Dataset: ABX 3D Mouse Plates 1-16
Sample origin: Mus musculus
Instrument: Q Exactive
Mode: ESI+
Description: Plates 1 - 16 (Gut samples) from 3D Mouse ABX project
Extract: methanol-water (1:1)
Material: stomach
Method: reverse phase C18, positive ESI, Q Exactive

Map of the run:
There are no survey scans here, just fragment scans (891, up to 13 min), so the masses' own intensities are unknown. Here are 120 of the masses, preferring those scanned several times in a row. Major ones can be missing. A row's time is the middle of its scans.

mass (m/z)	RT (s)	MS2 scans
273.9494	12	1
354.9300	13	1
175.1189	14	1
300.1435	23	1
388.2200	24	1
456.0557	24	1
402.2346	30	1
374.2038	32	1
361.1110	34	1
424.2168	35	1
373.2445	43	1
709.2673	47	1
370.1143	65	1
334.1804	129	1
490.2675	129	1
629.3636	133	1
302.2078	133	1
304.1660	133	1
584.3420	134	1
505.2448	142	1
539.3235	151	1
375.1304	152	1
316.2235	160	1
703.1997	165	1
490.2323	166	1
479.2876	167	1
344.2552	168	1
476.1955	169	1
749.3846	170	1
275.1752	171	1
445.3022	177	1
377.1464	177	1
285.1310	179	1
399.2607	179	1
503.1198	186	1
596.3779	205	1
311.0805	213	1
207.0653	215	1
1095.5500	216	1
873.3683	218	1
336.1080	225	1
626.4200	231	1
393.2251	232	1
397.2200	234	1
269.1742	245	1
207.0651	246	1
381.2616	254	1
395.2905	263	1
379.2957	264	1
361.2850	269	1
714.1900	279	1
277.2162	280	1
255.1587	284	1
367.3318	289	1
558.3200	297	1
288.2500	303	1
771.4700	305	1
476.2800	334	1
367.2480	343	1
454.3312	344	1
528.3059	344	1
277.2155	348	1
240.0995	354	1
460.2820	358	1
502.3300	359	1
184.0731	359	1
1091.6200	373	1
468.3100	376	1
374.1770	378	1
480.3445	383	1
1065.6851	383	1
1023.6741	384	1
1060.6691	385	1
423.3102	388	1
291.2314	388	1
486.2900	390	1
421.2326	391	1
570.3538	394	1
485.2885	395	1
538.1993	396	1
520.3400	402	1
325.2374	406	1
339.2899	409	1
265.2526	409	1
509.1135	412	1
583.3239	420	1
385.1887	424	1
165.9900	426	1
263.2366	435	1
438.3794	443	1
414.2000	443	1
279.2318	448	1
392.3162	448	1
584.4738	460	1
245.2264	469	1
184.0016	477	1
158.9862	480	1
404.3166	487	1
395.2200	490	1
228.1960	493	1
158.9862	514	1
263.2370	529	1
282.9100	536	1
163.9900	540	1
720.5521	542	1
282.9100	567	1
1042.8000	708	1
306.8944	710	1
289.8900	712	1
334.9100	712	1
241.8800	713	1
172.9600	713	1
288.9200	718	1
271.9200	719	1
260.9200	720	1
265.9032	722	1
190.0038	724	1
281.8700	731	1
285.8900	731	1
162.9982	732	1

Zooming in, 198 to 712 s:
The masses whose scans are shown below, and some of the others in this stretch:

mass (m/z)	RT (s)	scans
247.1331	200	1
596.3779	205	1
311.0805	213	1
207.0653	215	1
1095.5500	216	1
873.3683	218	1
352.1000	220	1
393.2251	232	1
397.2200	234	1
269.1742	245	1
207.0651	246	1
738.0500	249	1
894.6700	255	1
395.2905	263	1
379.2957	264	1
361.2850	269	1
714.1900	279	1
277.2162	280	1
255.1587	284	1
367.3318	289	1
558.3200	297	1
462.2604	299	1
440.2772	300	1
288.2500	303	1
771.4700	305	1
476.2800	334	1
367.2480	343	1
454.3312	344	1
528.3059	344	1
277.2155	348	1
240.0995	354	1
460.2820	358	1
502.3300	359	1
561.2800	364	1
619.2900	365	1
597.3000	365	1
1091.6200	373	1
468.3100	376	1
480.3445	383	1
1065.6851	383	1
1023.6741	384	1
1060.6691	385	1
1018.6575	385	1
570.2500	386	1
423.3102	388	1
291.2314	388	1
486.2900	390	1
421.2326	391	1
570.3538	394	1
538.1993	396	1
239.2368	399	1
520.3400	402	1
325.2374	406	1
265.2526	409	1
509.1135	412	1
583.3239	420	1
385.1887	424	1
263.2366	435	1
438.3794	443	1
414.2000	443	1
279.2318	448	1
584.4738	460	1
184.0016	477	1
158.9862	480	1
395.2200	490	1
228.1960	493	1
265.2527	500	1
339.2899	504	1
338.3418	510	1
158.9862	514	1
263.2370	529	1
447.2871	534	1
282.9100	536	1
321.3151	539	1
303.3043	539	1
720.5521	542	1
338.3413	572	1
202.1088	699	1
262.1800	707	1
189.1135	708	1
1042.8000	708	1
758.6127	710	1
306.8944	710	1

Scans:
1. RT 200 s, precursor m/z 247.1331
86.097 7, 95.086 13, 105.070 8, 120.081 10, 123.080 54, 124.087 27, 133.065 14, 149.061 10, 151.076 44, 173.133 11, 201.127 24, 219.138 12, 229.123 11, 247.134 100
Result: Neutral losses: H2O to 229.123, CO to 219.138, CH2O2 to 201.127, C2H2O3 to 173.133. Low-mass fragments fit 173.133 C13H17+, 124.087 C6H10N3+, 105.070 C8H9+, 95.086 C7H11+, 86.097 C5H12N+. No formula scored well. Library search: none.

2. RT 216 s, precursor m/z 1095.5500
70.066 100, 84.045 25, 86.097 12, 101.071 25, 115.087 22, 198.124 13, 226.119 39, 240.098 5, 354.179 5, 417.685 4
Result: Low-mass fragments fit 115.087 C5H11N2O+, 101.071 C4H9N2O+, 86.097 C5H12N+, 84.045 C4H6NO+, 70.066 C4H8N+. Commonly read as 84.045 (glutamate or glutamine fragment), 70.066 (proline immonium), though other structures fit. No formula scored well. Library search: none.

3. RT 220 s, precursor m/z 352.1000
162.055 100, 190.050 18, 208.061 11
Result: Candidate ion formulas, none certain: C12H22N3O5S2+, score 0.09. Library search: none.

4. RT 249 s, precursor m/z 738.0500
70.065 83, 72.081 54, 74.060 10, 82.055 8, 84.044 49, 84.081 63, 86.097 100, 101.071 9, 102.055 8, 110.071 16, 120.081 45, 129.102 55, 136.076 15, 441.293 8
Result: Low-mass fragments fit 129.102 C6H13N2O+, 120.081 C8H10N+, 110.071 C5H8N3+, 102.055 C4H8NO2+, 101.071 C4H9N2O+, 86.097 C5H12N+, 84.081 C5H10N+, 84.044 C4H6NO+, 74.060 C3H8NO+, 72.081 C4H10N+, 70.065 C4H8N+. Commonly read as 120.081 (phenylalanine immonium), 110.071 (histidine immonium), 86.097 (leucine or isoleucine immonium), though other structures fit. No formula scored well. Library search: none.

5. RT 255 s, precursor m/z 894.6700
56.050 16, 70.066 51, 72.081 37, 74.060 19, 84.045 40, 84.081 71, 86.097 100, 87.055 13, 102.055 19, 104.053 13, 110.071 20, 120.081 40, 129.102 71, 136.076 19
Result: Low-mass fragments fit 136.076 C8H10NO+, 129.102 C6H13N2O+, 120.081 C8H10N+, 110.071 C5H8N3+, 102.055 C4H8NO2+, 87.055 C3H7N2O+, 86.097 C5H12N+, 84.081 C5H10N+, 84.045 C4H6NO+, 74.060 C3H8NO+, 72.081 C4H10N+, 70.066 C4H8N+, 56.050 C3H6N+. Commonly read as 136.076 (tyrosine immonium), 120.081 (phenylalanine immonium), 110.071 (histidine immonium), though other structures fit. No formula scored well. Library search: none.

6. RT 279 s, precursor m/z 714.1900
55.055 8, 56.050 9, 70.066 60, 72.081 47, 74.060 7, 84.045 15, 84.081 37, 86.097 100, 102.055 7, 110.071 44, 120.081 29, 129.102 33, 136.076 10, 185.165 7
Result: Low-mass fragments fit 136.076 C8H10NO+, 129.102 C6H13N2O+, 120.081 C8H10N+, 110.071 C5H8N3+, 102.055 C4H8NO2+, 86.097 C5H12N+, 84.081 C5H10N+, 84.045 C4H6NO+, 74.060 C3H8NO+, 72.081 C4H10N+, 70.066 C4H8N+, 56.050 C3H6N+, 55.055 C4H7+. Commonly read as 120.081 (phenylalanine immonium), 110.071 (histidine immonium), 86.097 (leucine or isoleucine immonium), though other structures fit. No formula scored well. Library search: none.

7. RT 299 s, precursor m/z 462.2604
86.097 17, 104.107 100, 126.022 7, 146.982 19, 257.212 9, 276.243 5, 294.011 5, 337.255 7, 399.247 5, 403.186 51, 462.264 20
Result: Likely the lipid LPC 12:0 (C20H42NO7P, [M+Na]+). Confidence 0.73.
Annotated peaks: 86.097 C5H12N+ | 104.107 C5H14NO+ | 146.982 C2H5NaO4P+ | 257.212 C15H29O3+ | 403.186 C17H33NaO7P+ | 462.264 C20H42NNaO7P+ (precursor)

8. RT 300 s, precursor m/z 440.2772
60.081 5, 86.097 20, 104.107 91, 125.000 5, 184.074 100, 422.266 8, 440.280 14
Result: Elutes with scan 7, and the two masses fit one molecule, C20H42NO7P, as [M+Na]+ there and [M+H]+ here. [M+H]+ of LPC 12:0, C20H42NO7P (rule-based lipid annotation). Branching and the place of the chain on the backbone are not determined.
Annotated peaks: 60.081 C3H10N+ | 86.097 C5H12N+ | 104.107 C5H14NO+ | 125.000 C2H6O4P+ | 184.074 C5H15NO4P+ | 422.266 C20H41NO6P+ | 440.280 C20H43NO7P+ (precursor)

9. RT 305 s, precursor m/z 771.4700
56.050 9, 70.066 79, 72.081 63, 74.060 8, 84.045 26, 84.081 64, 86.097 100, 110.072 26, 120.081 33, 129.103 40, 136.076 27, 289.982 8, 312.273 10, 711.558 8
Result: Low-mass fragments fit 136.076 C8H10NO+, 129.103 C6H13N2O+, 120.081 C8H10N+, 86.097 C5H12N+, 84.081 C5H10N+, 84.045 C4H6NO+, 74.060 C3H8NO+, 72.081 C4H10N+, 70.066 C4H8N+, 56.050 C3H6N+. Commonly read as 136.076 (tyrosine immonium), 120.081 (phenylalanine immonium), 86.097 (leucine or isoleucine immonium), though other structures fit. No formula scored well. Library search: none.

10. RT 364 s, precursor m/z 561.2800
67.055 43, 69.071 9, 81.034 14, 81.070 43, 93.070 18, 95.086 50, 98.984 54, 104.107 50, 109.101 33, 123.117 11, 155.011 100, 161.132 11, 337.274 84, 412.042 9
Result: Tentatively the lipid LPI 18:2 (C27H49O12P, [M+H-2H2O]+). Confidence 0.54.
Annotated peaks: 67.055 C5H7+ | 69.071 C5H9+ | 81.034 C5H5O+ | 81.070 C6H9+ | 93.070 C7H9+ | 95.086 C7H11+ | 98.984 H4O4P+ | 109.101 C8H13+ | 123.117 C9H15+ | 155.011 C3H8O5P+ | 161.132 C12H17+ | 337.274 C21H37O3+

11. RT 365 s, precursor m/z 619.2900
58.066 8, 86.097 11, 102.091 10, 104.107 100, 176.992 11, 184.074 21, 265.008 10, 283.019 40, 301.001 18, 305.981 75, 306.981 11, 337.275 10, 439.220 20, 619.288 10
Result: Low-mass fragments fit 104.107 C5H14NO+, 86.097 C5H12N+, 58.066 C3H8N+. Commonly read as 104.107 (choline), though other structures fit. No formula scored well. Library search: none.

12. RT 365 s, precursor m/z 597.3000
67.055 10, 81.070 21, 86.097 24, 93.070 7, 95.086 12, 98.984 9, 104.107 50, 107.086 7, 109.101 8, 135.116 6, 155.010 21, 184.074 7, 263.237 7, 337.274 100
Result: Elutes with scan 10, and together they fit one molecule, C27H49O12P, as [M+H-2H2O]+ there and [M+H]+ here. Going by this scan only: Low-mass fragments fit 135.116 C10H15+, 109.101 C8H13+, 107.086 C8H11+, 104.107 C5H14NO+, 95.086 C7H11+, 93.070 C7H9+, 86.097 C5H12N+, 81.070 C6H9+, 67.055 C5H7+. Commonly read as 104.107 (choline), though other structures fit. No formula scored well. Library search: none.

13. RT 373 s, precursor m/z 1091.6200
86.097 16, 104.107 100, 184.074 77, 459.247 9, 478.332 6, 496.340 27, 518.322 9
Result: Low-mass fragments fit 104.107 C5H14NO+, 86.097 C5H12N+. Commonly read as 104.107 (choline), though other structures fit. No formula scored well. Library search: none.

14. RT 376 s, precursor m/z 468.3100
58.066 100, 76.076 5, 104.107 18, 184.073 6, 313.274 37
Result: Tentative composition C22H47NO7P+. A better scan would help confirm this. Confidence 0.66.
Annotated peaks: 58.066 C3H8N+ | 76.076 C3H10NO+ | 104.107 C5H14NO+ | 184.073 C5H15NO4P+ | 313.274 C19H37O3+

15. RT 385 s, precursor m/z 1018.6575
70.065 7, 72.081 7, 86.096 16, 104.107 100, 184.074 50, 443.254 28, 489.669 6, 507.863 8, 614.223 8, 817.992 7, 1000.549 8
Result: Low-mass fragments fit 104.107 C5H14NO+, 86.096 C5H12N+, 72.081 C4H10N+, 70.065 C4H8N+. Commonly read as 104.107 (choline), though other structures fit. No formula scored well. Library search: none.

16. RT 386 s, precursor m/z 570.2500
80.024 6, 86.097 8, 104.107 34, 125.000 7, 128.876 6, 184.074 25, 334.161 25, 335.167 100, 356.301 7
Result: Low-mass fragments fit 104.107 C5H14NO+, 86.097 C5H12N+, 80.024 C3H2N3+. Commonly read as 104.107 (choline), though other structures fit. No formula scored well. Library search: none.

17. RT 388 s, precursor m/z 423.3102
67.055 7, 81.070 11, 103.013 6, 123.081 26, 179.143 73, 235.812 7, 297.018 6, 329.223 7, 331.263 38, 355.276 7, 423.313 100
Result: Candidate ion formulas, none certain: C25H43O5+, score 0.82. Top candidate: [M+H]+ of C25H42O5. Assuming C25H43O5+: assigned product ions: 331.263 C22H35O2+, 179.143 C12H19O+, 123.081 C8H11O+, 81.070 C6H9+, 67.055 C5H7+. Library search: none.

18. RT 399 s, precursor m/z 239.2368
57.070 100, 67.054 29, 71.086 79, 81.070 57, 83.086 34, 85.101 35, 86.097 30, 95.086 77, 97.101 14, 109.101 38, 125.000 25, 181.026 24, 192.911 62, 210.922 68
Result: Low-mass fragments fit 109.101 C8H13+, 97.101 C7H13+, 95.086 C7H11+, 85.101 C6H13+, 83.086 C6H11+, 81.070 C6H9+, 71.086 C5H11+, 67.054 C5H7+, 57.070 C4H9+. No formula scored well. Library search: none.

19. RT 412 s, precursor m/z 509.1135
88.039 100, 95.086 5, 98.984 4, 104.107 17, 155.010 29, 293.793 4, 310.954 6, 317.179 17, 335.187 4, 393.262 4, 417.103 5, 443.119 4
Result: Low-mass fragments fit 104.107 C5H14NO+, 88.039 C3H6NO2+. Commonly read as 104.107 (choline), though other structures fit. No formula scored well. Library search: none.

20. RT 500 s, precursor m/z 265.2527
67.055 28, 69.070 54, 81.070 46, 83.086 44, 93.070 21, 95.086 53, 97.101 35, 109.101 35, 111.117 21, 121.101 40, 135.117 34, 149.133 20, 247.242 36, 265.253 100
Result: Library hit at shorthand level: FA 18:1 | C18H34O2 | [M+H-H2O]+.
Annotated peaks: 67.055 C5H7+ | 69.070 C5H9+ | 81.070 C6H9+ | 83.086 C6H11+ | 93.070 C7H9+ | 95.086 C7H11+ | 97.101 C7H13+ | 109.101 C8H13+ | 111.117 C8H15+ | 121.101 C9H13+ | 135.117 C10H15+ | 149.133 C11H17+ | 247.242 C18H31+ | 265.253 C18H33O+ (precursor)

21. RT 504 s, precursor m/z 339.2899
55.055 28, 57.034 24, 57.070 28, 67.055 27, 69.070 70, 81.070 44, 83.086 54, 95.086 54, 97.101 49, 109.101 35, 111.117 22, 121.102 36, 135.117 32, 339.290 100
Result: Likely formula C21H40O4 ([M+H-H2O]+, ion C21H39O3+). Confidence 0.97.
Annotated peaks: 55.055 C4H7+ | 57.034 C3H5O+ | 57.070 C4H9+ | 67.055 C5H7+ | 69.070 C5H9+ | 81.070 C6H9+ | 83.086 C6H11+ | 95.086 C7H11+ | 97.101 C7H13+ | 109.101 C8H13+ | 111.117 C8H15+ | 121.102 C9H13+ | 135.117 C10H15+ | 339.290 C21H39O3+ (precursor)

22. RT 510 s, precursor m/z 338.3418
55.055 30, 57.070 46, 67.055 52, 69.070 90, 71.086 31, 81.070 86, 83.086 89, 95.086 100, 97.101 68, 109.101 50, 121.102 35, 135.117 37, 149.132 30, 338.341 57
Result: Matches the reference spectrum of FA 22:1 amide: C22H43NO, ion [M+H]+.
Annotated peaks: 55.055 C4H7+ | 57.070 C4H9+ | 67.055 C5H7+ | 69.070 C5H9+ | 71.086 C5H11+ | 81.070 C6H9+ | 83.086 C6H11+ | 95.086 C7H11+ | 97.101 C7H13+ | 109.101 C8H13+ | 121.102 C9H13+ | 135.117 C10H15+ | 149.132 C11H17+ | 338.341 C22H44NO+ (precursor)

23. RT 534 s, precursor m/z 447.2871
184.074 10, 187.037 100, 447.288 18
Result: Ion formula C28H40NaO3+; adduct and structure open. This ion alone may not settle the call. Confidence 0.94.
Annotated peaks: 187.037 C9H8NaO3+ | 447.288 C28H40NaO3+ (precursor)

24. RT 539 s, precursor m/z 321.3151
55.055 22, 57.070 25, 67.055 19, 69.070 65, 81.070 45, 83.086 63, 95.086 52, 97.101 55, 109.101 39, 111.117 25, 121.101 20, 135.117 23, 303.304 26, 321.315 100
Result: Ion formula C22H41O+; adduct and structure open. Confidence 1.00. Class: Fatty Acyls.
Annotated peaks: 55.055 C4H7+ | 57.070 C4H9+ | 67.055 C5H7+ | 69.070 C5H9+ | 81.070 C6H9+ | 83.086 C6H11+ | 95.086 C7H11+ | 97.101 C7H13+ | 109.101 C8H13+ | 111.117 C8H15+ | 121.101 C9H13+ | 135.117 C10H15+ | 303.304 C22H39+ | 321.315 C22H41O+ (precursor)

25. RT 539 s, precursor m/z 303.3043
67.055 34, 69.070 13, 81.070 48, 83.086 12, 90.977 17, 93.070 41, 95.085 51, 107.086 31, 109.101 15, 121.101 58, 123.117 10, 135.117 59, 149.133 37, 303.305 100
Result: Ion formula C22H39+; adduct and structure open. May be an in-source fragment. Confidence 0.98.
Annotated peaks: 67.055 C5H7+ | 69.070 C5H9+ | 81.070 C6H9+ | 83.086 C6H11+ | 93.070 C7H9+ | 95.085 C7H11+ | 107.086 C8H11+ | 109.101 C8H13+ | 121.101 C9H13+ | 123.117 C9H15+ | 135.117 C10H15+ | 149.133 C11H17+ | 303.305 C22H39+ (precursor)

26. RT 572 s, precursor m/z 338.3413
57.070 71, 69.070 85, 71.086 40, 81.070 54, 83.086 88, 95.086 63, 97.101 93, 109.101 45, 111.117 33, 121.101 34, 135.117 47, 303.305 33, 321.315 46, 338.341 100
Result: [M+H]+ of FA 22:1 amide, C22H43NO; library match, given at the level the spectrum supports.
Annotated peaks: 57.070 C4H9+ | 69.070 C5H9+ | 71.086 C5H11+ | 81.070 C6H9+ | 83.086 C6H11+ | 95.086 C7H11+ | 97.101 C7H13+ | 109.101 C8H13+ | 111.117 C8H15+ | 121.101 C9H13+ | 135.117 C10H15+ | 303.305 C22H39+ | 321.315 C22H41O+ | 338.341 C22H44NO+ (precursor)

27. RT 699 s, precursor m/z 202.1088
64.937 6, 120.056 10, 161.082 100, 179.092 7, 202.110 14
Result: Ion formula C10H12N5+; adduct and structure open. Confidence 1.00.
Annotated peaks: 120.056 C6H6N3+ | 161.082 C8H9N4+ | 202.110 C10H12N5+ (precursor)

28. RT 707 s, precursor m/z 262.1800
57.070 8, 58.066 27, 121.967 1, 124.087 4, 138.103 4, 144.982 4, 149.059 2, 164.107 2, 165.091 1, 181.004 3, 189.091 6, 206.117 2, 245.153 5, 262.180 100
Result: Ion formula C16H24NO2+; adduct and structure open. Confidence 1.00.
Annotated peaks: 57.070 C4H9+ | 58.066 C3H8N+ | 149.059 C9H9O2+ | 164.107 C10H14NO+ | 165.091 C10H13O2+ | 189.091 C12H13O2+ | 206.117 C12H16NO2+ | 245.153 C16H21O2+ | 262.180 C16H24NO2+ (precursor)

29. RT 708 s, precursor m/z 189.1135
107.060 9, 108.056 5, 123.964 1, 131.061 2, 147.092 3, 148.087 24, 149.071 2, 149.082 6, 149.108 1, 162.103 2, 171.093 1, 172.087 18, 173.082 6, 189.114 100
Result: Ion formula C10H13N4+; adduct and structure open. Confidence 1.00.
Annotated peaks: 107.060 C6H7N2+ | 108.056 C5H6N3+ | 131.061 C8H7N2+ | 147.092 C9H11N2+ | 148.087 C8H10N3+ | 149.082 C7H9N4+ | 149.108 C9H13N2+ | 162.103 C9H12N3+ | 172.087 C10H10N3+ | 173.082 C9H9N4+ | 189.114 C10H13N4+ (precursor)

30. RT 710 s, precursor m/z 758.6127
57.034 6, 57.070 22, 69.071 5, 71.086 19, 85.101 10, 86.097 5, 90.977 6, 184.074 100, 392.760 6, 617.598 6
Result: Low-mass fragments fit 86.097 C5H12N+, 85.101 C6H13+, 71.086 C5H11+, 69.071 C5H9+, 57.070 C4H9+, 57.034 C3H5O+. No formula scored well. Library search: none.

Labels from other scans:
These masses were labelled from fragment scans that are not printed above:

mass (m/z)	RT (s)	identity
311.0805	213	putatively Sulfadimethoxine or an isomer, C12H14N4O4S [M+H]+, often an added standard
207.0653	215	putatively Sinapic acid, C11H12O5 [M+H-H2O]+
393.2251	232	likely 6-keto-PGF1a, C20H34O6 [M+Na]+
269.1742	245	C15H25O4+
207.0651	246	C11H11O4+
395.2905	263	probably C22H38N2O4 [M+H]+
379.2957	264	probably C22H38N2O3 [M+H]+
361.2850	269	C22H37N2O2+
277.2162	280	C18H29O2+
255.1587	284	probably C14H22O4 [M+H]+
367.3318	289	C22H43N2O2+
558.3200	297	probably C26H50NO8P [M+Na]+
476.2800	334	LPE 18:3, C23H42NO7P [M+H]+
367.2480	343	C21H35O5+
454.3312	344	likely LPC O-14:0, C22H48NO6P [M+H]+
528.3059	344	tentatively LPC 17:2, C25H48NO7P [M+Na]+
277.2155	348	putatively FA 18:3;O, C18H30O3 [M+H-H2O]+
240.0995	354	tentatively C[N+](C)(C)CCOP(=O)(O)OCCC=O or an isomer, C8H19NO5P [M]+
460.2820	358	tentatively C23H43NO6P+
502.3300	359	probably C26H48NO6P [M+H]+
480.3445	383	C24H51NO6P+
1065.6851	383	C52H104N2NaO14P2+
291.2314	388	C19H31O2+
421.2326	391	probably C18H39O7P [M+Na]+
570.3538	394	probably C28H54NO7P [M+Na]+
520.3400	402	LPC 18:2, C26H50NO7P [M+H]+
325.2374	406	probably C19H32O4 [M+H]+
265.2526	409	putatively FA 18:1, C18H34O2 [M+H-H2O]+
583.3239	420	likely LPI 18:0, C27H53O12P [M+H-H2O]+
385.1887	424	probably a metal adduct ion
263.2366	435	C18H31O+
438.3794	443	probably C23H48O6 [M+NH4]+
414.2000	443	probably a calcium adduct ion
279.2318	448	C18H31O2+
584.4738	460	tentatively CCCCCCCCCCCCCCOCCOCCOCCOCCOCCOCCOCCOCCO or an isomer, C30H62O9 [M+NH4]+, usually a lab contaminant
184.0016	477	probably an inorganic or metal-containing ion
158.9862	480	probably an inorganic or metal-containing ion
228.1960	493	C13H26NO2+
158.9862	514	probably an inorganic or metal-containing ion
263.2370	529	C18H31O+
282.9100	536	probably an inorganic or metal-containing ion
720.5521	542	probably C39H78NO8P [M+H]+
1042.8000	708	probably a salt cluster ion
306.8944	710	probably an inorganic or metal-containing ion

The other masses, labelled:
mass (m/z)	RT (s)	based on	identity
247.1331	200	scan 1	unassigned
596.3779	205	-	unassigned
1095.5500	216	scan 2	unassigned
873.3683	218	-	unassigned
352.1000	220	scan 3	unassigned
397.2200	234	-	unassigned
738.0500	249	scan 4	unassigned
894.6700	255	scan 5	unassigned
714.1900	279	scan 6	unassigned
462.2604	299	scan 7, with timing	probably [M+Na]+ of the molecule that gives 440.2772 (LPC 12:0)
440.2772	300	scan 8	LPC 12:0, C20H42NO7P [M+H]+
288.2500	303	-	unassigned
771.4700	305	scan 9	unassigned
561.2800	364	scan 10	tentatively LPI 18:2, C27H49O12P [M+H-2H2O]+
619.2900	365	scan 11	unassigned
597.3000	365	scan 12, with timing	probably [M+H]+ of the molecule that gives 561.2800 (tentatively LPI 18:2)
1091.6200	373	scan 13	unassigned
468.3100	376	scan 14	tentatively C22H47NO7P+
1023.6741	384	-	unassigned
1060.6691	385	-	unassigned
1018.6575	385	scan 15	unassigned
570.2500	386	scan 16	unassigned
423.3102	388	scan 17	unassigned
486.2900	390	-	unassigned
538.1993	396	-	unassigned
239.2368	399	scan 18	unassigned
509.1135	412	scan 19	unassigned
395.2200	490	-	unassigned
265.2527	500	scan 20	putatively FA 18:1, C18H34O2 [M+H-H2O]+
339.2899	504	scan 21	probably C21H40O4 [M+H-H2O]+
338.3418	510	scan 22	putatively FA 22:1 amide, C22H43NO [M+H]+, usually a lab contaminant
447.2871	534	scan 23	probably C28H40NaO3+
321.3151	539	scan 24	C22H41O+
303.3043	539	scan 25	C22H39+
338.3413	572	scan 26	putatively FA 22:1 amide, C22H43NO [M+H]+, usually a lab contaminant
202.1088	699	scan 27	C10H12N5+
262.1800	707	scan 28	C16H24NO2+
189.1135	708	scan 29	C10H13N4+
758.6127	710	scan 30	unassigned

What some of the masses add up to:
- At 300 s, 2 masses probably come from one molecule, LPC 12:0 (C20H42NO7P): 440.2772 [M+H]+ and 462.2604 [M+Na]+.
- At 364 s, 2 masses probably come from one molecule, tentatively LPI 18:2 (C27H49O12P): 561.2800 [M+H-2H2O]+ and 597.3000 [M+H]+.